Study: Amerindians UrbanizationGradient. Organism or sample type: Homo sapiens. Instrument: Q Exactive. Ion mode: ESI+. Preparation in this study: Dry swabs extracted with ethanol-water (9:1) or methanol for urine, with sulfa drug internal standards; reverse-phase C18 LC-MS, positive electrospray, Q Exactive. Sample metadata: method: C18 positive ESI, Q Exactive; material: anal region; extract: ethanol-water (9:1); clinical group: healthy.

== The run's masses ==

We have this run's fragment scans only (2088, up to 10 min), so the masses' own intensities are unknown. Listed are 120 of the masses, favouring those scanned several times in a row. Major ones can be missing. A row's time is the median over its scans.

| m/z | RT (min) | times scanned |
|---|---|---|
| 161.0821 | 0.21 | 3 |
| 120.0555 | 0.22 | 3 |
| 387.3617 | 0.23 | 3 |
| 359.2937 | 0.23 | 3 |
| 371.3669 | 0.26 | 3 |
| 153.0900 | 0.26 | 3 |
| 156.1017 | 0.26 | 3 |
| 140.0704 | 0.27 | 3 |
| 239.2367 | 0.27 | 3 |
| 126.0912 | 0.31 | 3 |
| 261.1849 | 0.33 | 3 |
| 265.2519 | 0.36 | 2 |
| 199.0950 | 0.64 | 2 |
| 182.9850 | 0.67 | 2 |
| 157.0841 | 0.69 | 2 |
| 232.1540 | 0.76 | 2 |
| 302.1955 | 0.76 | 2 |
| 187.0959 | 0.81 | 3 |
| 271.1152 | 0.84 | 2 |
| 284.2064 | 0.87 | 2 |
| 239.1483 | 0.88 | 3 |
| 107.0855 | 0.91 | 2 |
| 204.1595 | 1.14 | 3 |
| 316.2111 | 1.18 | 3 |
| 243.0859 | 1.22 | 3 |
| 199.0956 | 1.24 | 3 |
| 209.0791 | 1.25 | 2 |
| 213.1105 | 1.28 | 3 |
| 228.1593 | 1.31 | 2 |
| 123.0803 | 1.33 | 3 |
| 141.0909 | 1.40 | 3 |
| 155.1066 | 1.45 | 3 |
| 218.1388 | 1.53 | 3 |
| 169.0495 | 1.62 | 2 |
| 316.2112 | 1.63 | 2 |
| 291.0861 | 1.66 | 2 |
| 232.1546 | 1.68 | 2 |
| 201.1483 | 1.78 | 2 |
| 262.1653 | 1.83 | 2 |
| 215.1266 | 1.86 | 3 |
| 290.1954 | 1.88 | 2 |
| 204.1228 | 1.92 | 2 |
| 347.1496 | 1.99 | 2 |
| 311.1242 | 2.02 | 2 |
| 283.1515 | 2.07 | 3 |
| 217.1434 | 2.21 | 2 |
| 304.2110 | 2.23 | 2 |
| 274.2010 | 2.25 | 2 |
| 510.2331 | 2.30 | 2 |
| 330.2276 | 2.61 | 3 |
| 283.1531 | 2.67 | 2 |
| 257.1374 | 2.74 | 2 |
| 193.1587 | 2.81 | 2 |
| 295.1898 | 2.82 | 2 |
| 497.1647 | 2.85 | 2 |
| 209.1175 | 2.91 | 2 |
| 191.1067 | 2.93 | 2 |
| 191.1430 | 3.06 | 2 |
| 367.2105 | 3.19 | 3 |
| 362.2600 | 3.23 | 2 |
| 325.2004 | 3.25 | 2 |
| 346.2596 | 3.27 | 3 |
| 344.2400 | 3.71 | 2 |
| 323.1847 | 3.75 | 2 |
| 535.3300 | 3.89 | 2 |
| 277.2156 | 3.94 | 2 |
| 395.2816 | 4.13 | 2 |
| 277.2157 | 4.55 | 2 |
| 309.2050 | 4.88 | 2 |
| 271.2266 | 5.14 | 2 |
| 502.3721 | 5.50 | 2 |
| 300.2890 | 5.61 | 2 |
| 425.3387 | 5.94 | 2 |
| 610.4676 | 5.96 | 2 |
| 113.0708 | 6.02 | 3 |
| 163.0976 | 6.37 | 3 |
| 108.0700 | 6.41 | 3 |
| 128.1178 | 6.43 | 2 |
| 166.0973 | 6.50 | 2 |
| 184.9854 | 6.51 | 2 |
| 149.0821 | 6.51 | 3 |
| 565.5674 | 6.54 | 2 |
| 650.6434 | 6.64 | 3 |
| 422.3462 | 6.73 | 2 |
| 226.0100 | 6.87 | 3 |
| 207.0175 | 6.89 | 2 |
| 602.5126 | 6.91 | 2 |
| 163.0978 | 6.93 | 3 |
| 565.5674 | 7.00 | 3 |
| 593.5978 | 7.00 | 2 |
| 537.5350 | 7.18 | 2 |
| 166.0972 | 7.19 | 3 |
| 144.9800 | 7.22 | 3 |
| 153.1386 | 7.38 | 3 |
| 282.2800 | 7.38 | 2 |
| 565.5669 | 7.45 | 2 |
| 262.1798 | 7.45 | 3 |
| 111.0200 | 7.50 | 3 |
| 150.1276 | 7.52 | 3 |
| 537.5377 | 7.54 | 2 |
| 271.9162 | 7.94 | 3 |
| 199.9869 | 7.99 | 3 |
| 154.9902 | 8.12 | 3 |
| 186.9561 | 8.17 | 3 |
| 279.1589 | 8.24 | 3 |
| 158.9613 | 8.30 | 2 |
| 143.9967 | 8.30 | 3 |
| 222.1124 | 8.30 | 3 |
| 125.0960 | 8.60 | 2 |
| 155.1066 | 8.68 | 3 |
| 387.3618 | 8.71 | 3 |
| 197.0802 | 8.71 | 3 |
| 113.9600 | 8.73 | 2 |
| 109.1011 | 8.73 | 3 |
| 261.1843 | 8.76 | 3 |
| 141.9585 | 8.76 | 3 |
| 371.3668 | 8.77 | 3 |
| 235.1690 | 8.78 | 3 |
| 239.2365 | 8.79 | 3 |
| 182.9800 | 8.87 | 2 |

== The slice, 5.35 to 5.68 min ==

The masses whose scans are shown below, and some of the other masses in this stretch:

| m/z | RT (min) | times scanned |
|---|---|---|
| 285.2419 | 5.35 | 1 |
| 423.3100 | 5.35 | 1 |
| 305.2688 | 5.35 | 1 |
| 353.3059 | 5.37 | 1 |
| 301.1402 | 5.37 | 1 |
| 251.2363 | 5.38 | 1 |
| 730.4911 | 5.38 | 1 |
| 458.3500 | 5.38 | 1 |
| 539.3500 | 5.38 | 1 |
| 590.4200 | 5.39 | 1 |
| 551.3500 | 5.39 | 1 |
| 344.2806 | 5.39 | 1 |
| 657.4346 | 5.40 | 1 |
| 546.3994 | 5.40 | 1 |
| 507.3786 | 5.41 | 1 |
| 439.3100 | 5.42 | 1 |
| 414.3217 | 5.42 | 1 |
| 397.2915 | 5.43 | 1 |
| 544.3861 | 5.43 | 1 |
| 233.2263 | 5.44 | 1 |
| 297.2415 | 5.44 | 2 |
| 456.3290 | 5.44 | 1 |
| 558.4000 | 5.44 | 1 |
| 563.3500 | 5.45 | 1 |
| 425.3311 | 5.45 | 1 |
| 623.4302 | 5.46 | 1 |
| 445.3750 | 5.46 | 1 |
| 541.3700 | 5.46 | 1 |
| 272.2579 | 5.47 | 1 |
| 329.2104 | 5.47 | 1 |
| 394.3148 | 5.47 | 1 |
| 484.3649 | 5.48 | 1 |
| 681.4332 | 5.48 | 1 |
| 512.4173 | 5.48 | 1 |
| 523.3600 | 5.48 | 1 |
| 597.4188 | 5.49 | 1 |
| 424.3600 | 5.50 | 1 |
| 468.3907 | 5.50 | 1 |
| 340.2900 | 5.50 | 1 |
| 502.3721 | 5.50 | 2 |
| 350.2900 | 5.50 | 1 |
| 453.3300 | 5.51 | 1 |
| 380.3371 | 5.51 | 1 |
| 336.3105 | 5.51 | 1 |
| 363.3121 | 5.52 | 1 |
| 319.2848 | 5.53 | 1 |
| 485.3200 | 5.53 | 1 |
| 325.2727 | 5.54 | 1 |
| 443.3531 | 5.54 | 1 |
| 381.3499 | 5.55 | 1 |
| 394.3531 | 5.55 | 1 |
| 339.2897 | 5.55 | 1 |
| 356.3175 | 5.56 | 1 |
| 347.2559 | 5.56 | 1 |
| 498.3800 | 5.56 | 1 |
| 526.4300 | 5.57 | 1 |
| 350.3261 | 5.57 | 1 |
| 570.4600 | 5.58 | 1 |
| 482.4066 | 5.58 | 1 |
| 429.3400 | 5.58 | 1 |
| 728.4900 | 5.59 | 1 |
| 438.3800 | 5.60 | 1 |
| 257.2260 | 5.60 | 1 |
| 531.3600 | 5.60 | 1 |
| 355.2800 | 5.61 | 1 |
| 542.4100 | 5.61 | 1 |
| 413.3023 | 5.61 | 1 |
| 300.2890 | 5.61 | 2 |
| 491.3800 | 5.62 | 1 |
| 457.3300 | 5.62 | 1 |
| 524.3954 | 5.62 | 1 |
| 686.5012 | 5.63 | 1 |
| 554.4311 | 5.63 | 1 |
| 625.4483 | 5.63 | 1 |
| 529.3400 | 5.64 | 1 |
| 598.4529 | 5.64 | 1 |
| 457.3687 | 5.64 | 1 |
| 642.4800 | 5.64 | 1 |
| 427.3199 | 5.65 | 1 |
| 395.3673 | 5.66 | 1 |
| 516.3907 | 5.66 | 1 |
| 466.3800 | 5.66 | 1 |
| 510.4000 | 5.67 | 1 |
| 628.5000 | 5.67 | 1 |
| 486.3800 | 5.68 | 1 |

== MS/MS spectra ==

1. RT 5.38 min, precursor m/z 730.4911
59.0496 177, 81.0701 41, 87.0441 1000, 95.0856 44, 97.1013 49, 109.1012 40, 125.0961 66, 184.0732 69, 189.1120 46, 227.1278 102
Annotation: By mass alone: 87.0441 C4H7O2+, 59.0496 C3H7O+. Formula candidates: C42H68NO9+, score 0.11. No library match.

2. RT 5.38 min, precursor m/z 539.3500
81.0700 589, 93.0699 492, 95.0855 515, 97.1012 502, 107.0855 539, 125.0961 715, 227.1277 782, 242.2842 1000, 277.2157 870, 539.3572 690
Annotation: By mass alone: 107.0855 C8H11+, 97.1012 C7H13+, 95.0855 C7H11+, 93.0699 C7H9+, 81.0700 C6H9+. Formula candidates: C29H51N2O5S+, score 0.35. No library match.

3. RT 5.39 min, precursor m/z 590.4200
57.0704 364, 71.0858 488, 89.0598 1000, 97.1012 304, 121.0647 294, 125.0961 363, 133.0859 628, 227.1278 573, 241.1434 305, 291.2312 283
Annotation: By mass alone: 97.1012 C7H13+, 89.0598 C4H9O2+, 71.0858 C5H11+, 57.0704 C4H9+. Formula: undetermined. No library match.

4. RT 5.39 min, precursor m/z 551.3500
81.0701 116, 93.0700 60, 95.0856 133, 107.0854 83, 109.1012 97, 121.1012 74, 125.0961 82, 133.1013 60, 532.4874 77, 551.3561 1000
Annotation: By mass alone: 109.1012 C8H13+, 107.0854 C8H11+, 95.0856 C7H11+, 93.0700 C7H9+, 81.0701 C6H9+. Formula candidates: C38H47O3+, score 0.18. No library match.

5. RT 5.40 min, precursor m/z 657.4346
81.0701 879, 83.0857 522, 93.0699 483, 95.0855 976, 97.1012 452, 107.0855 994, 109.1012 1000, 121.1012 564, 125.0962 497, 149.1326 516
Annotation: By mass alone: 149.1326 C11H17+, 109.1012 C8H13+, 107.0855 C8H11+, 97.1012 C7H13+, 95.0855 C7H11+, 93.0699 C7H9+, 83.0857 C6H11+, 81.0701 C6H9+. Formula candidates: C39H61O8+, score 0.28. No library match.

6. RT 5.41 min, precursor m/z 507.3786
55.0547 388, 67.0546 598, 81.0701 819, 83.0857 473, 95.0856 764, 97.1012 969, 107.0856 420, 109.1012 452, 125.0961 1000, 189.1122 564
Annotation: By mass alone: 109.1012 C8H13+, 107.0856 C8H11+, 97.1012 C7H13+, 95.0856 C7H11+, 83.0857 C6H11+, 81.0701 C6H9+, 67.0546 C5H7+, 55.0547 C4H7+. Formula candidates: C29H51N2O5+, score 0.47; C27H56O6P+, score 0.15. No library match.

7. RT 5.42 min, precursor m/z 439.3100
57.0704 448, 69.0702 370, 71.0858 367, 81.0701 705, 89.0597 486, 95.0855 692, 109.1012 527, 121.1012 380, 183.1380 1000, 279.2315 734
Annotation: By mass alone: 109.1012 C8H13+, 95.0855 C7H11+, 89.0597 C4H9O2+, 81.0701 C6H9+, 71.0858 C5H11+, 69.0702 C5H9+, 57.0704 C4H9+. Formula: undetermined. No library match.

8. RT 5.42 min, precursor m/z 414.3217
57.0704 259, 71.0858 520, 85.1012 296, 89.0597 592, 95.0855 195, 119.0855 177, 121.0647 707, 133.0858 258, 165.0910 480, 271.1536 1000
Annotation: [M+NH4]+ of C23H40O5; a weak lead is nonoxynol 4, CCCCCCCCCc1ccc(OCCOCCOCCOCCO)cc1 or something close to it.
Annotated peaks:
- 57.0704 = C4H9+
- 71.0858 = C5H11+
- 85.1012 = C6H13+
- 95.0855 = C7H11+
- 119.0855 = C9H11+
- 121.0647 = C8H9O+
- 165.0910 = C10H13O2+
- 271.1536 = C14H23O5+

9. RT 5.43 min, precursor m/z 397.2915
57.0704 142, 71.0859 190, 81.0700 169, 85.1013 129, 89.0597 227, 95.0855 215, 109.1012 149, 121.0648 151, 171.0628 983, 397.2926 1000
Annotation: C23H41O5+; most likely C23H40O5 as [M+H]+. No structure assigned. This scan alone may not settle the call.
Structure candidates for C23H40O5 [M+H]+, most likely first:
- CCCCCCC(C)(C)c1ccc(OCCOCCOCCOCCO)cc1 (0.14)
- nonoxynol 4, CCCCCCCCCc1ccc(OCCOCCOCCOCCO)cc1 (0.12)
- something else (0.74)
Annotated peaks:
- 57.0704 = C4H9+
- 71.0859 = C5H11+
- 81.0700 = C6H9+
- 85.1013 = C6H13+
- 95.0855 = C7H11+
- 109.1012 = C8H13+
- 121.0648 = C8H9O+
- 397.2926 = C23H41O5+ precursor

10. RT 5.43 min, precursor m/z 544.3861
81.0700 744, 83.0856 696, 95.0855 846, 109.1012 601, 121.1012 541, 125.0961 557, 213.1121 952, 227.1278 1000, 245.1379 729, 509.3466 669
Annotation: By mass alone: 109.1012 C8H13+, 95.0855 C7H11+, 83.0856 C6H11+, 81.0700 C6H9+. Formula candidates: C29H54NO8+, score 0.21. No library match.

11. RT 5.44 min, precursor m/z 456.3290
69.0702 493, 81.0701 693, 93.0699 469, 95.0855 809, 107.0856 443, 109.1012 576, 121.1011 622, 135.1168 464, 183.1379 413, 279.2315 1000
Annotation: By mass alone: 135.1168 C10H15+, 109.1012 C8H13+, 107.0856 C8H11+, 95.0855 C7H11+, 93.0699 C7H9+, 81.0701 C6H9+, 69.0702 C5H9+. Formula candidates: C25H46NO6+, score 0.33. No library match.

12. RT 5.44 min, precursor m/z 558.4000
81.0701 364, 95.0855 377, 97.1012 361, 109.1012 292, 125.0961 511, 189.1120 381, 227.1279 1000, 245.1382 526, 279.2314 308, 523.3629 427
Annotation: Ion formula probably C30H56NO8+.
Annotated peaks:
- 81.0701 = C6H9+
- 95.0855 = C7H11+
- 97.1012 = C7H13+
- 109.1012 = C8H13+
- 189.1120 = C9H17O4+
- 227.1279 = C12H19O4+
- 245.1382 = C12H21O5+
- 279.2314 = C18H31O2+
- 523.3629 = C30H51O7+

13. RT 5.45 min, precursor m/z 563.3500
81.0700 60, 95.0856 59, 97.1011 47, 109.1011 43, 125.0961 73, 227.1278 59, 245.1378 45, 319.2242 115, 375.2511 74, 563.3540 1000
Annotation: By mass alone: 109.1011 C8H13+, 97.1011 C7H13+, 95.0856 C7H11+, 81.0700 C6H9+. Formula: undetermined. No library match.

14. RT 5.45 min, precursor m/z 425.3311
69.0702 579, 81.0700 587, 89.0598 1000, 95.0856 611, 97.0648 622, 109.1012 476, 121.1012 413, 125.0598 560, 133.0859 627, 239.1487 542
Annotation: By mass alone: 109.1012 C8H13+, 95.0856 C7H11+, 89.0598 C4H9O2+, 81.0700 C6H9+, 69.0702 C5H9+. Formula: undetermined. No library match.

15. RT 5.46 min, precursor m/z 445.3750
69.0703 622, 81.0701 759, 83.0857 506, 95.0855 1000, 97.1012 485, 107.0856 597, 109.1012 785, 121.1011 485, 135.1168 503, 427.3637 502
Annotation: Losses from the precursor: H2O to 427.3637. By mass alone: 135.1168 C10H15+, 109.1012 C8H13+, 107.0856 C8H11+, 97.1012 C7H13+, 95.0855 C7H11+, 83.0857 C6H11+, 81.0701 C6H9+, 69.0703 C5H9+. Formula: undetermined. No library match.

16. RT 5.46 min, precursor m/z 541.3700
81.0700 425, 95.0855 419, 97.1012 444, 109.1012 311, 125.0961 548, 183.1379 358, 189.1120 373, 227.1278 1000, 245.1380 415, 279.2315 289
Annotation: Ion formula probably C30H53O8+.
Annotated peaks:
- 81.0700 = C6H9+
- 95.0855 = C7H11+
- 97.1012 = C7H13+
- 109.1012 = C8H13+
- 183.1379 = C11H19O2+
- 189.1120 = C9H17O4+
- 227.1278 = C12H19O4+
- 245.1380 = C12H21O5+
- 279.2315 = C18H31O2+

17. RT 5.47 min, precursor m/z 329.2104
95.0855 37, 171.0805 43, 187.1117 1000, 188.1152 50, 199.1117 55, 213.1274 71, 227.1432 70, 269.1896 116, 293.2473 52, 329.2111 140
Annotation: [M+H]+ of C21H28O3; a weak lead is methyl 7-oxodehydroabietate, COC(=O)C1(C)CCCC2(C)c3ccc(C(C)C)cc3C(=O)CC12 or something close to it.
Structure candidates for C21H28O3 [M+H]+, most likely first:
- methyl 7-oxodehydroabietate, COC(=O)C1(C)CCCC2(C)c3ccc(C(C)C)cc3C(=O)CC12 (0.36)
- COC(=O)C1(C)CCCC2(C)c3cc(O)c(C(C)C)cc3C=CC12 (0.06)
- C=C(C)c1cc(O)cc2c1CCC1C(C)(C(=O)OC)CCCC21C (0.05)
- something else (0.53)
Annotated peaks:
- 171.0805 = C12H11O+
- 187.1117 = C13H15O+
- 199.1117 = C14H15O+
- 213.1274 = C15H17O+
- 227.1432 = C16H19O+
- 269.1896 = C19H25O+
- 329.2111 = C21H29O3+ precursor

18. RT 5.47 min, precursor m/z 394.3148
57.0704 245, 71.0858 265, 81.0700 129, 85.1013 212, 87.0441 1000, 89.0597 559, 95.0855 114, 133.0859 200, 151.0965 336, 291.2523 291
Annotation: Ion formula probably C20H44NO6+.
Structure candidates for C20H40O6 [M+NH4]+, most likely first:
- methyl 3-[2-[2-(2-decoxyethoxy)ethoxy]ethoxy]propanoate, CCCCCCCCCCOCCOCCOCCOCCC(=O)OC (0.27)
- 4-[2-[2-(2-decoxyethoxy)ethoxy]ethoxy]butanoic acid, CCCCCCCCCCOCCOCCOCCOCCCC(=O)O (0.03)
- something else (0.70)
Annotated peaks:
- 57.0704 = C4H9+
- 71.0858 = C5H11+
- 81.0700 = C6H9+
- 85.1013 = C6H13+
- 87.0441 = C4H7O2+
- 89.0597 = C4H9O2+
- 95.0855 = C7H11+
- 151.0965 = C6H15O4+
- 291.2523 = C16H35O4+

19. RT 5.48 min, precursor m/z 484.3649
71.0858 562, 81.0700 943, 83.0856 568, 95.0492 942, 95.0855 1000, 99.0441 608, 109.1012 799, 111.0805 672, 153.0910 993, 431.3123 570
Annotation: By mass alone: 109.1012 C8H13+, 95.0855 C7H11+, 83.0856 C6H11+, 81.0700 C6H9+, 71.0858 C5H11+. Formula candidates: C27H50NO6+, score 0.39. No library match.

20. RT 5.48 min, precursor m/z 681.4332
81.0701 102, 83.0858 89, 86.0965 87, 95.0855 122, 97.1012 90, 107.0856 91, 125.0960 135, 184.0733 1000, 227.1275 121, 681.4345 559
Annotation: By mass alone: 107.0856 C8H11+, 97.1012 C7H13+, 95.0855 C7H11+, 86.0965 C5H12N+, 83.0858 C6H11+, 81.0701 C6H9+. Formula: undetermined. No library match.

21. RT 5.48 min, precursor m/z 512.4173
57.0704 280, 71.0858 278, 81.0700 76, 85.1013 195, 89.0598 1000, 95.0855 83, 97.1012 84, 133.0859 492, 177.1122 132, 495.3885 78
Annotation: [M+NH4]+ of C26H54O8; a weak lead is Dodecylheptaglycol, CCCCCCCCCCCCOCCOCCOCCOCCOCCOCCOCCO or something close to it.
Annotated peaks:
- 57.0704 = C4H9+
- 71.0858 = C5H11+
- 81.0700 = C6H9+
- 85.1013 = C6H13+
- 89.0598 = C4H9O2+
- 95.0855 = C7H11+
- 97.1012 = C7H13+
- 177.1122 = C8H17O4+
- 495.3885 = C26H55O8+

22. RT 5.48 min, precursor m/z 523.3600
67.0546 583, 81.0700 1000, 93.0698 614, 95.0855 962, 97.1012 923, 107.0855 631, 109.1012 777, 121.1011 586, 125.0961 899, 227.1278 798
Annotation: By mass alone: 109.1012 C8H13+, 107.0855 C8H11+, 97.1012 C7H13+, 95.0855 C7H11+, 93.0698 C7H9+, 81.0700 C6H9+, 67.0546 C5H7+. Formula candidates: C30H51O7+, score 0.28. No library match.

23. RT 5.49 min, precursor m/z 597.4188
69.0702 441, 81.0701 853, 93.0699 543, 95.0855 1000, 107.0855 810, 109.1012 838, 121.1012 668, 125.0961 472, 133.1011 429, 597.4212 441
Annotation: Formula candidates: C30H61O11+, score 0.81; C31H57N4O7+, score 0.11. If right, neutral C30H60O11, [M+H]+. If C30H61O11+: assigned ions: 109.1012 C8H13+, 107.0855 C8H11+, 95.0855 C7H11+, 93.0699 C7H9+, 81.0701 C6H9+, 69.0702 C5H9+. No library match.

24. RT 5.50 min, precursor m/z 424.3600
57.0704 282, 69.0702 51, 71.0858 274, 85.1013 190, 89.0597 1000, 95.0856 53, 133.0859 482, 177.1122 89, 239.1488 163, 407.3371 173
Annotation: [M+NH4]+ of C22H46O6; a weak lead is Laureth-5, CCCCCCCCCCCCOCCOCCOCCOCCOCCO or something close to it.
Annotated peaks:
- 57.0704 = C4H9+
- 69.0702 = C5H9+
- 71.0858 = C5H11+
- 85.1013 = C6H13+
- 95.0856 = C7H11+
- 239.1488 = C10H23O6+
- 407.3371 = C22H47O6+

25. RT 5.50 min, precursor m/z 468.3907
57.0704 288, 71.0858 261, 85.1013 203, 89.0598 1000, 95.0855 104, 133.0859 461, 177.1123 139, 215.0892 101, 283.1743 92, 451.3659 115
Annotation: [M+NH4]+ of C24H50O7; a weak lead is Hexaethylene glycol monododecyl ether, CCCCCCCCCCCCOCCOCCOCCOCCOCCOCCO or something close to it.
Annotated peaks:
- 57.0704 = C4H9+
- 71.0858 = C5H11+
- 85.1013 = C6H13+
- 95.0855 = C7H11+
- 283.1743 = C12H27O7+
- 451.3659 = C24H51O7+

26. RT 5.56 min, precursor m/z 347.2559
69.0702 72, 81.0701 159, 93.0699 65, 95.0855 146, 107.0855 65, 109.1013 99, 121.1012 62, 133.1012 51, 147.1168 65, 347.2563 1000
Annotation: Ion formula probably C20H36NaO3+.
Annotated peaks:
- 69.0702 = C5H9+
- 81.0701 = C6H9+
- 93.0699 = C7H9+
- 95.0855 = C7H11+
- 107.0855 = C8H11+
- 109.1013 = C8H13+
- 147.1168 = C11H15+
- 347.2563 = C20H36NaO3+ precursor

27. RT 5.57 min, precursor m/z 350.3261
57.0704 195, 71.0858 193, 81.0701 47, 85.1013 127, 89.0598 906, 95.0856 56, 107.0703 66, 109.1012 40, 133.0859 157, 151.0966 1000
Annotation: [M+NH4]+ of C19H40O4; a weak lead is 2-[2-(2-tridecoxyethoxy)ethoxy]ethanol, CCCCCCCCCCCCCOCCOCCOCCO or something close to it.
Annotated peaks:
- 57.0704 = C4H9+
- 71.0858 = C5H11+
- 81.0701 = C6H9+
- 85.1013 = C6H13+
- 95.0856 = C7H11+
- 107.0703 = C4H11O3+
- 109.1012 = C8H13+
- 151.0966 = C6H15O4+

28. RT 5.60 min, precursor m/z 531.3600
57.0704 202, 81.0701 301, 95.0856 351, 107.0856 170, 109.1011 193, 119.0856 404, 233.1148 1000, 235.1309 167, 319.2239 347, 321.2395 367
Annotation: By mass alone: 119.0856 C9H11+, 109.1011 C8H13+, 107.0856 C8H11+, 95.0856 C7H11+, 81.0701 C6H9+, 57.0704 C4H9+. Formula: undetermined. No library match.

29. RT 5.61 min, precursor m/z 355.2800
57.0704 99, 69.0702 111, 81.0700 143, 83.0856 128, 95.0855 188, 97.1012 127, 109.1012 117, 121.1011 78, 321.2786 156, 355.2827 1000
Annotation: Elutes with scan 27, and the two masses fit one molecule, C19H40O4, as [M+NH4]+ there and [M+Na]+ here. That would make the ion C19H40NaO4+.
Annotated peaks:
- 57.0704 = C4H9+
- 69.0702 = C5H9+
- 81.0700 = C6H9+
- 83.0856 = C6H11+
- 95.0855 = C7H11+
- 97.1012 = C7H13+
- 109.1012 = C8H13+
- 355.2827 = C19H40NaO4+ precursor

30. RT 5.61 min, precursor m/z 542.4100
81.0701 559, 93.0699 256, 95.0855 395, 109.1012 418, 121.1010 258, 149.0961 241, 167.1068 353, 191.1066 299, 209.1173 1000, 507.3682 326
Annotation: By mass alone: 109.1012 C8H13+, 95.0855 C7H11+, 93.0699 C7H9+, 81.0701 C6H9+. Formula: undetermined. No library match.

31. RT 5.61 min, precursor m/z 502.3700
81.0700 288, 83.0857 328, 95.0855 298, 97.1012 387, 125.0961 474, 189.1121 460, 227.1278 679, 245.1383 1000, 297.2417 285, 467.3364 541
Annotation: By mass alone: 97.1012 C7H13+, 95.0855 C7H11+, 83.0857 C6H11+, 81.0700 C6H9+. Formula: undetermined. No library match.

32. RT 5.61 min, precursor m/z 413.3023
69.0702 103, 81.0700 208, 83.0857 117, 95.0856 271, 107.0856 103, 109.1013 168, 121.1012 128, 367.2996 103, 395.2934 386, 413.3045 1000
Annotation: Ion formula probably C27H41O3+. Possibly formed in the source.
Annotated peaks:
- 69.0702 = C5H9+
- 81.0700 = C6H9+
- 83.0857 = C6H11+
- 95.0856 = C7H11+
- 107.0856 = C8H11+
- 109.1013 = C8H13+
- 367.2996 = C26H39O+
- 395.2934 = C27H39O2+
- 413.3045 = C27H41O3+ precursor

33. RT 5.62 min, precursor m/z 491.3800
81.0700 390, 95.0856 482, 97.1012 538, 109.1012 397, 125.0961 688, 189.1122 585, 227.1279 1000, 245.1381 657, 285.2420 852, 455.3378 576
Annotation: By mass alone: 109.1012 C8H13+, 97.1012 C7H13+, 95.0856 C7H11+, 81.0700 C6H9+. Formula candidates: C24H51N4O6+, score 0.12. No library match.

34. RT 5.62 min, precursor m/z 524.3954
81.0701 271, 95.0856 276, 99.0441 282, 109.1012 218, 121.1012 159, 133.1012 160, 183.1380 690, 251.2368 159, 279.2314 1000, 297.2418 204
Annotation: Ion formula probably C30H54NO6+. This ion alone may not settle the call.
Annotated peaks:
- 81.0701 = C6H9+
- 95.0856 = C7H11+
- 99.0441 = C5H7O2+
- 109.1012 = C8H13+
- 183.1380 = C11H19O2+
- 251.2368 = C17H31O+
- 279.2314 = C18H31O2+
- 297.2418 = C18H33O3+

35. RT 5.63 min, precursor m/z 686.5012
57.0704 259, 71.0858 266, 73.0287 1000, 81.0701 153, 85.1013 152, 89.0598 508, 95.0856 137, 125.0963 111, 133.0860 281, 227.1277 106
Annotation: C34H72NO12+; most likely C34H68O12 as [M+NH4]+. No structure assigned. This scan alone may not settle the call.
Structure candidates for C34H68O12 [M+NH4]+, most likely first:
- CCCCCCCCCCCCCOCCOCCOCCOCCOCCOCCOCCOCCOCCOCCC(=O)O (0.14)
- CCCCCCCCCCCCCOCCOCCOCCOCCOCCOCCOCCOCCOCCOCCOC=O (in silico) (0.10)
- something else (0.76)
Annotated peaks:
- 57.0704 = C4H9+
- 71.0858 = C5H11+
- 73.0287 = C3H5O2+
- 81.0701 = C6H9+
- 85.1013 = C6H13+
- 89.0598 = C4H9O2+
- 95.0856 = C7H11+
- 227.1277 = C12H19O4+

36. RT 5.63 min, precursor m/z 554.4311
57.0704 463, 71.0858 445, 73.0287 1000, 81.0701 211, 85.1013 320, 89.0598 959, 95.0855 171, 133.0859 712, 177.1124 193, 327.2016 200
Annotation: By mass alone: 95.0855 C7H11+, 89.0598 C4H9O2+, 85.1013 C6H13+, 81.0701 C6H9+, 73.0287 C3H5O2+, 71.0858 C5H11+, 57.0704 C4H9+. Formula: undetermined. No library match.

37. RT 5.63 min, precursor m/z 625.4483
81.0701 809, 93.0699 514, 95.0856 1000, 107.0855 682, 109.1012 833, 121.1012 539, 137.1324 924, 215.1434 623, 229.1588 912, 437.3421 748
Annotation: Ion formula probably C32H65O11+. This ion alone may not settle the call.
Annotated peaks:
- 81.0701 = C6H9+
- 93.0699 = C7H9+
- 95.0856 = C7H11+
- 107.0855 = C8H11+
- 109.1012 = C8H13+
- 137.1324 = C10H17+
- 215.1434 = C15H19O+
- 229.1588 = C16H21O+

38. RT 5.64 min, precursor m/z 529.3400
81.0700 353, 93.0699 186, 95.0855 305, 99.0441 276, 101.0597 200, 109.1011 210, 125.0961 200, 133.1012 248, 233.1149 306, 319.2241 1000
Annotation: By mass alone: 109.1011 C8H13+, 95.0855 C7H11+, 93.0699 C7H9+, 81.0700 C6H9+. Formula: undetermined. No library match.

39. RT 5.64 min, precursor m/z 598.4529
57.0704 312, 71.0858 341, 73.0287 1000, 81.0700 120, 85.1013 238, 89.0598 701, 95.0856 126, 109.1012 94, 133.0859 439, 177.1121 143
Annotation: C30H64NO10+; most likely C30H60O10 as [M+NH4]+. No structure assigned.
Structure candidates for C30H60O10 [M+NH4]+, most likely first:
- CCCCCCCCCCCCCC(=O)OCCOCCOCCOCCOCCOCCOCCOCCO (0.47)
- something else (0.53)
Annotated peaks:
- 57.0704 = C4H9+
- 71.0858 = C5H11+
- 73.0287 = C3H5O2+
- 81.0700 = C6H9+
- 85.1013 = C6H13+
- 89.0598 = C4H9O2+
- 95.0856 = C7H11+
- 109.1012 = C8H13+
- 177.1121 = C8H17O4+

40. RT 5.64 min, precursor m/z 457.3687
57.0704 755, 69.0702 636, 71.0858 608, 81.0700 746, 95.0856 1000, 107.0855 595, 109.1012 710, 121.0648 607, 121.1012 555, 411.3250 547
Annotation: The ion is C30H49O3+.
Annotated peaks:
- 57.0704 = C4H9+
- 69.0702 = C5H9+
- 71.0858 = C5H11+
- 81.0700 = C6H9+
- 95.0856 = C7H11+
- 107.0855 = C8H11+
- 109.1012 = C8H13+
- 121.0648 = C8H9O+
- 411.3250 = C28H43O2+

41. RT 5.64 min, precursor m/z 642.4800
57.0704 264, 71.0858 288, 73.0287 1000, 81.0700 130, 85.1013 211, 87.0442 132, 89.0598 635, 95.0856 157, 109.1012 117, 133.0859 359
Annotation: C32H68NO11+; most likely C32H64O11 as [M+NH4]+. No structure assigned. This scan alone may not settle the call.
Structure candidates for C32H64O11 [M+NH4]+, most likely first:
- CCCCCCCCCCCCCOCCOCCOCCOCCOCCOCCOCCOCCOCCOC=O (in silico) (0.13)
- CCCCCCCCCCCCCOCCOCCOCCOCCOCCOCCOCCOCCOCCC(=O)O (0.05)
- something else (0.82)
Annotated peaks:
- 57.0704 = C4H9+
- 71.0858 = C5H11+
- 73.0287 = C3H5O2+
- 81.0700 = C6H9+
- 85.1013 = C6H13+
- 87.0442 = C4H7O2+
- 89.0598 = C4H9O2+
- 95.0856 = C7H11+
- 109.1012 = C8H13+

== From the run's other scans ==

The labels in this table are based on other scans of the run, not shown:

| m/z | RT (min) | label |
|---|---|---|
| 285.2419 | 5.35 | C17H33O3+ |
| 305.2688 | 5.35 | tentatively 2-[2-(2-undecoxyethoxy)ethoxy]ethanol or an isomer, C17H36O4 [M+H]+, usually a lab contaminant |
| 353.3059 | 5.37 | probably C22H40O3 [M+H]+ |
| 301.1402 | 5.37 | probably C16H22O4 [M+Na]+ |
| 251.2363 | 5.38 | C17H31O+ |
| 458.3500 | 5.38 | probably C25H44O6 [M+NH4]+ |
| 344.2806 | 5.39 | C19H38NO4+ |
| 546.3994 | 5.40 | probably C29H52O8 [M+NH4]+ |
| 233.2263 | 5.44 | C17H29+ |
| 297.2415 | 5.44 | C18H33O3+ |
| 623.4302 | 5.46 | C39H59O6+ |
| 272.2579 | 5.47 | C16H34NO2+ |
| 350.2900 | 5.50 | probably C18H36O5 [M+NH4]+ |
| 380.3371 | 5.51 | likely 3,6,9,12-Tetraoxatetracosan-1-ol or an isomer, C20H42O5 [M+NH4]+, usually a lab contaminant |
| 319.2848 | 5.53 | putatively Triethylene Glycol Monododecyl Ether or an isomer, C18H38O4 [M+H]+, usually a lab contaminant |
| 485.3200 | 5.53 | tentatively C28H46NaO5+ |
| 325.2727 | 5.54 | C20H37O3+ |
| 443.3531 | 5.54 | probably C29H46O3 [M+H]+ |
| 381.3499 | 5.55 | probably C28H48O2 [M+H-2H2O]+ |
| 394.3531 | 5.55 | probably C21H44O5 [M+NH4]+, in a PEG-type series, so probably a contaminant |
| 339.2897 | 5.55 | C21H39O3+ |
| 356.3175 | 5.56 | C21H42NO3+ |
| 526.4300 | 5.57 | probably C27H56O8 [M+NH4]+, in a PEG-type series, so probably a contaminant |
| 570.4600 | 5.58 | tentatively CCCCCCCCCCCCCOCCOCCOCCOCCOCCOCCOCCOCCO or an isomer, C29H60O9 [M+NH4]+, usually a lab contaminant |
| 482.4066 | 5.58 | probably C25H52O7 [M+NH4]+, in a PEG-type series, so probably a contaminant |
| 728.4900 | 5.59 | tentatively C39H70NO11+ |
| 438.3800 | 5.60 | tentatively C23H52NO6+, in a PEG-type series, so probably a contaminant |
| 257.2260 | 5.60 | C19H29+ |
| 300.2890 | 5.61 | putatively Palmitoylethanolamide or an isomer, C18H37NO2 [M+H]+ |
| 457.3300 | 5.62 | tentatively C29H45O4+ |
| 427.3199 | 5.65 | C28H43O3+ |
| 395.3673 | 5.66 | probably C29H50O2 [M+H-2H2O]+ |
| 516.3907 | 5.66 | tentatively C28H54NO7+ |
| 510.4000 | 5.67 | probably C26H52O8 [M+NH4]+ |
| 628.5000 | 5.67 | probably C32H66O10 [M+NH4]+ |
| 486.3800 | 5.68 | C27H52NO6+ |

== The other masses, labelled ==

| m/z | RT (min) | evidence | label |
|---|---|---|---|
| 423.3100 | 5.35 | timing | probably [M+H-H2O]+ of the molecule that gives 458.3500 (C25H44O6) |
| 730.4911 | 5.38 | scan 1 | unknown |
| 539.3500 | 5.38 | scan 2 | unknown |
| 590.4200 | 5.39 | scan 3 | unknown |
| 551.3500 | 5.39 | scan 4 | unknown |
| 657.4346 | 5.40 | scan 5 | unknown |
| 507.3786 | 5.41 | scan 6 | unknown |
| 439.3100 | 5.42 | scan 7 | unknown |
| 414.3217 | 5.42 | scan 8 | tentatively nonoxynol 4 or an isomer, C23H40O5 [M+NH4]+, usually a lab contaminant |
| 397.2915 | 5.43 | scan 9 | probably C23H40O5 [M+H]+ |
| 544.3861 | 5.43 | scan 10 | unknown |
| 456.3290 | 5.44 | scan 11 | unknown |
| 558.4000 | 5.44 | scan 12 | tentatively C30H56NO8+ |
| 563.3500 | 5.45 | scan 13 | unknown |
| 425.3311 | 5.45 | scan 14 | unknown |
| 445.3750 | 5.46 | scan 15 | unknown |
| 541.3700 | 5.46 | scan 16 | tentatively C30H53O8+ |
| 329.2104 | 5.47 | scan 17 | tentatively methyl 7-oxodehydroabietate or an isomer, C21H28O3 [M+H]+ |
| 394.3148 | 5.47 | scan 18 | tentatively C20H44NO6+ |
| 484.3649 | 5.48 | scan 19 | unknown |
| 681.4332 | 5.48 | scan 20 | unknown |
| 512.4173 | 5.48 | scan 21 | tentatively Dodecylheptaglycol or an isomer, C26H54O8 [M+NH4]+, usually a lab contaminant |
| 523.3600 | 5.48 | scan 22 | unknown |
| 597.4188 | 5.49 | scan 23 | unknown |
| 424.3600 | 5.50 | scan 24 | tentatively Laureth-5 or an isomer, C22H46O6 [M+NH4]+, usually a lab contaminant |
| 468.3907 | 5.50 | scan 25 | tentatively Hexaethylene glycol monododecyl ether or an isomer, C24H50O7 [M+NH4]+, usually a lab contaminant |
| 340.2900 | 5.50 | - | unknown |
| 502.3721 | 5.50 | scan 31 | unknown |
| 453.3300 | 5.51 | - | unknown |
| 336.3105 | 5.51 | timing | probably [M+NH4]+ of the molecule that gives 319.2848 (putatively Triethylene Glycol Monododecyl Ether or an isomer), usually a lab contaminant |
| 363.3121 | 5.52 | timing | probably [M+H]+ of the molecule that gives 380.3371 (likely 3,6,9,12-Tetraoxatetracosan-1-ol or an isomer), usually a lab contaminant |
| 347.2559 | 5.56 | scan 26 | tentatively C20H36NaO3+ |
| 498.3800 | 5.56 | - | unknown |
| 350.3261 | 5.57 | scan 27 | tentatively 2-[2-(2-tridecoxyethoxy)ethoxy]ethanol or an isomer, C19H40O4 [M+NH4]+, usually a lab contaminant |
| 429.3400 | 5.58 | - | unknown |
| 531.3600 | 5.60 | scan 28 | unknown |
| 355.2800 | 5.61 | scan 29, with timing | probably [M+Na]+ of the molecule that gives 350.3261 (tentatively 2-[2-(2-tridecoxyethoxy)ethoxy]ethanol or an isomer), usually a lab contaminant |
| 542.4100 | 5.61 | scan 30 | unknown |
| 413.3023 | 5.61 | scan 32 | tentatively C27H41O3+ |
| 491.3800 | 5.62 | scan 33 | unknown |
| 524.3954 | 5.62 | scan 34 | tentatively C30H54NO6+ |
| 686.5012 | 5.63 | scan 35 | probably C34H68O12 [M+NH4]+ |
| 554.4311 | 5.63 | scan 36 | unknown |
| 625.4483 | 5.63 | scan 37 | tentatively C32H65O11+ |
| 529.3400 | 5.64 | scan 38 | unknown |
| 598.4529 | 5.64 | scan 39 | probably C30H60O10 [M+NH4]+ |
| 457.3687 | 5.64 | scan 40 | C30H49O3+ |
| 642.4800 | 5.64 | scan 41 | probably C32H64O11 [M+NH4]+ |
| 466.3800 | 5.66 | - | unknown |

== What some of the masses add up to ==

- At 5.38 min, 2 masses probably come from one molecule, C25H44O6: 458.3500 [M+NH4]+ and 423.3100 [M+H-H2O]+.
- At 5.51 min, 2 masses probably come from one molecule, likely 3,6,9,12-Tetraoxatetracosan-1-ol or an isomer (C20H42O5), usually a lab contaminant: 380.3371 [M+NH4]+ and 363.3121 [M+H]+.
- At 5.53 min, 2 masses probably come from one molecule, putatively Triethylene Glycol Monododecyl Ether or an isomer (C18H38O4), usually a lab contaminant: 319.2848 [M+H]+ and 336.3105 [M+NH4]+.
- At 5.57 min, 2 masses probably come from one molecule, tentatively 2-[2-(2-tridecoxyethoxy)ethoxy]ethanol or an isomer (C19H40O4), usually a lab contaminant: 350.3261 [M+NH4]+ and 355.2800 [M+Na]+.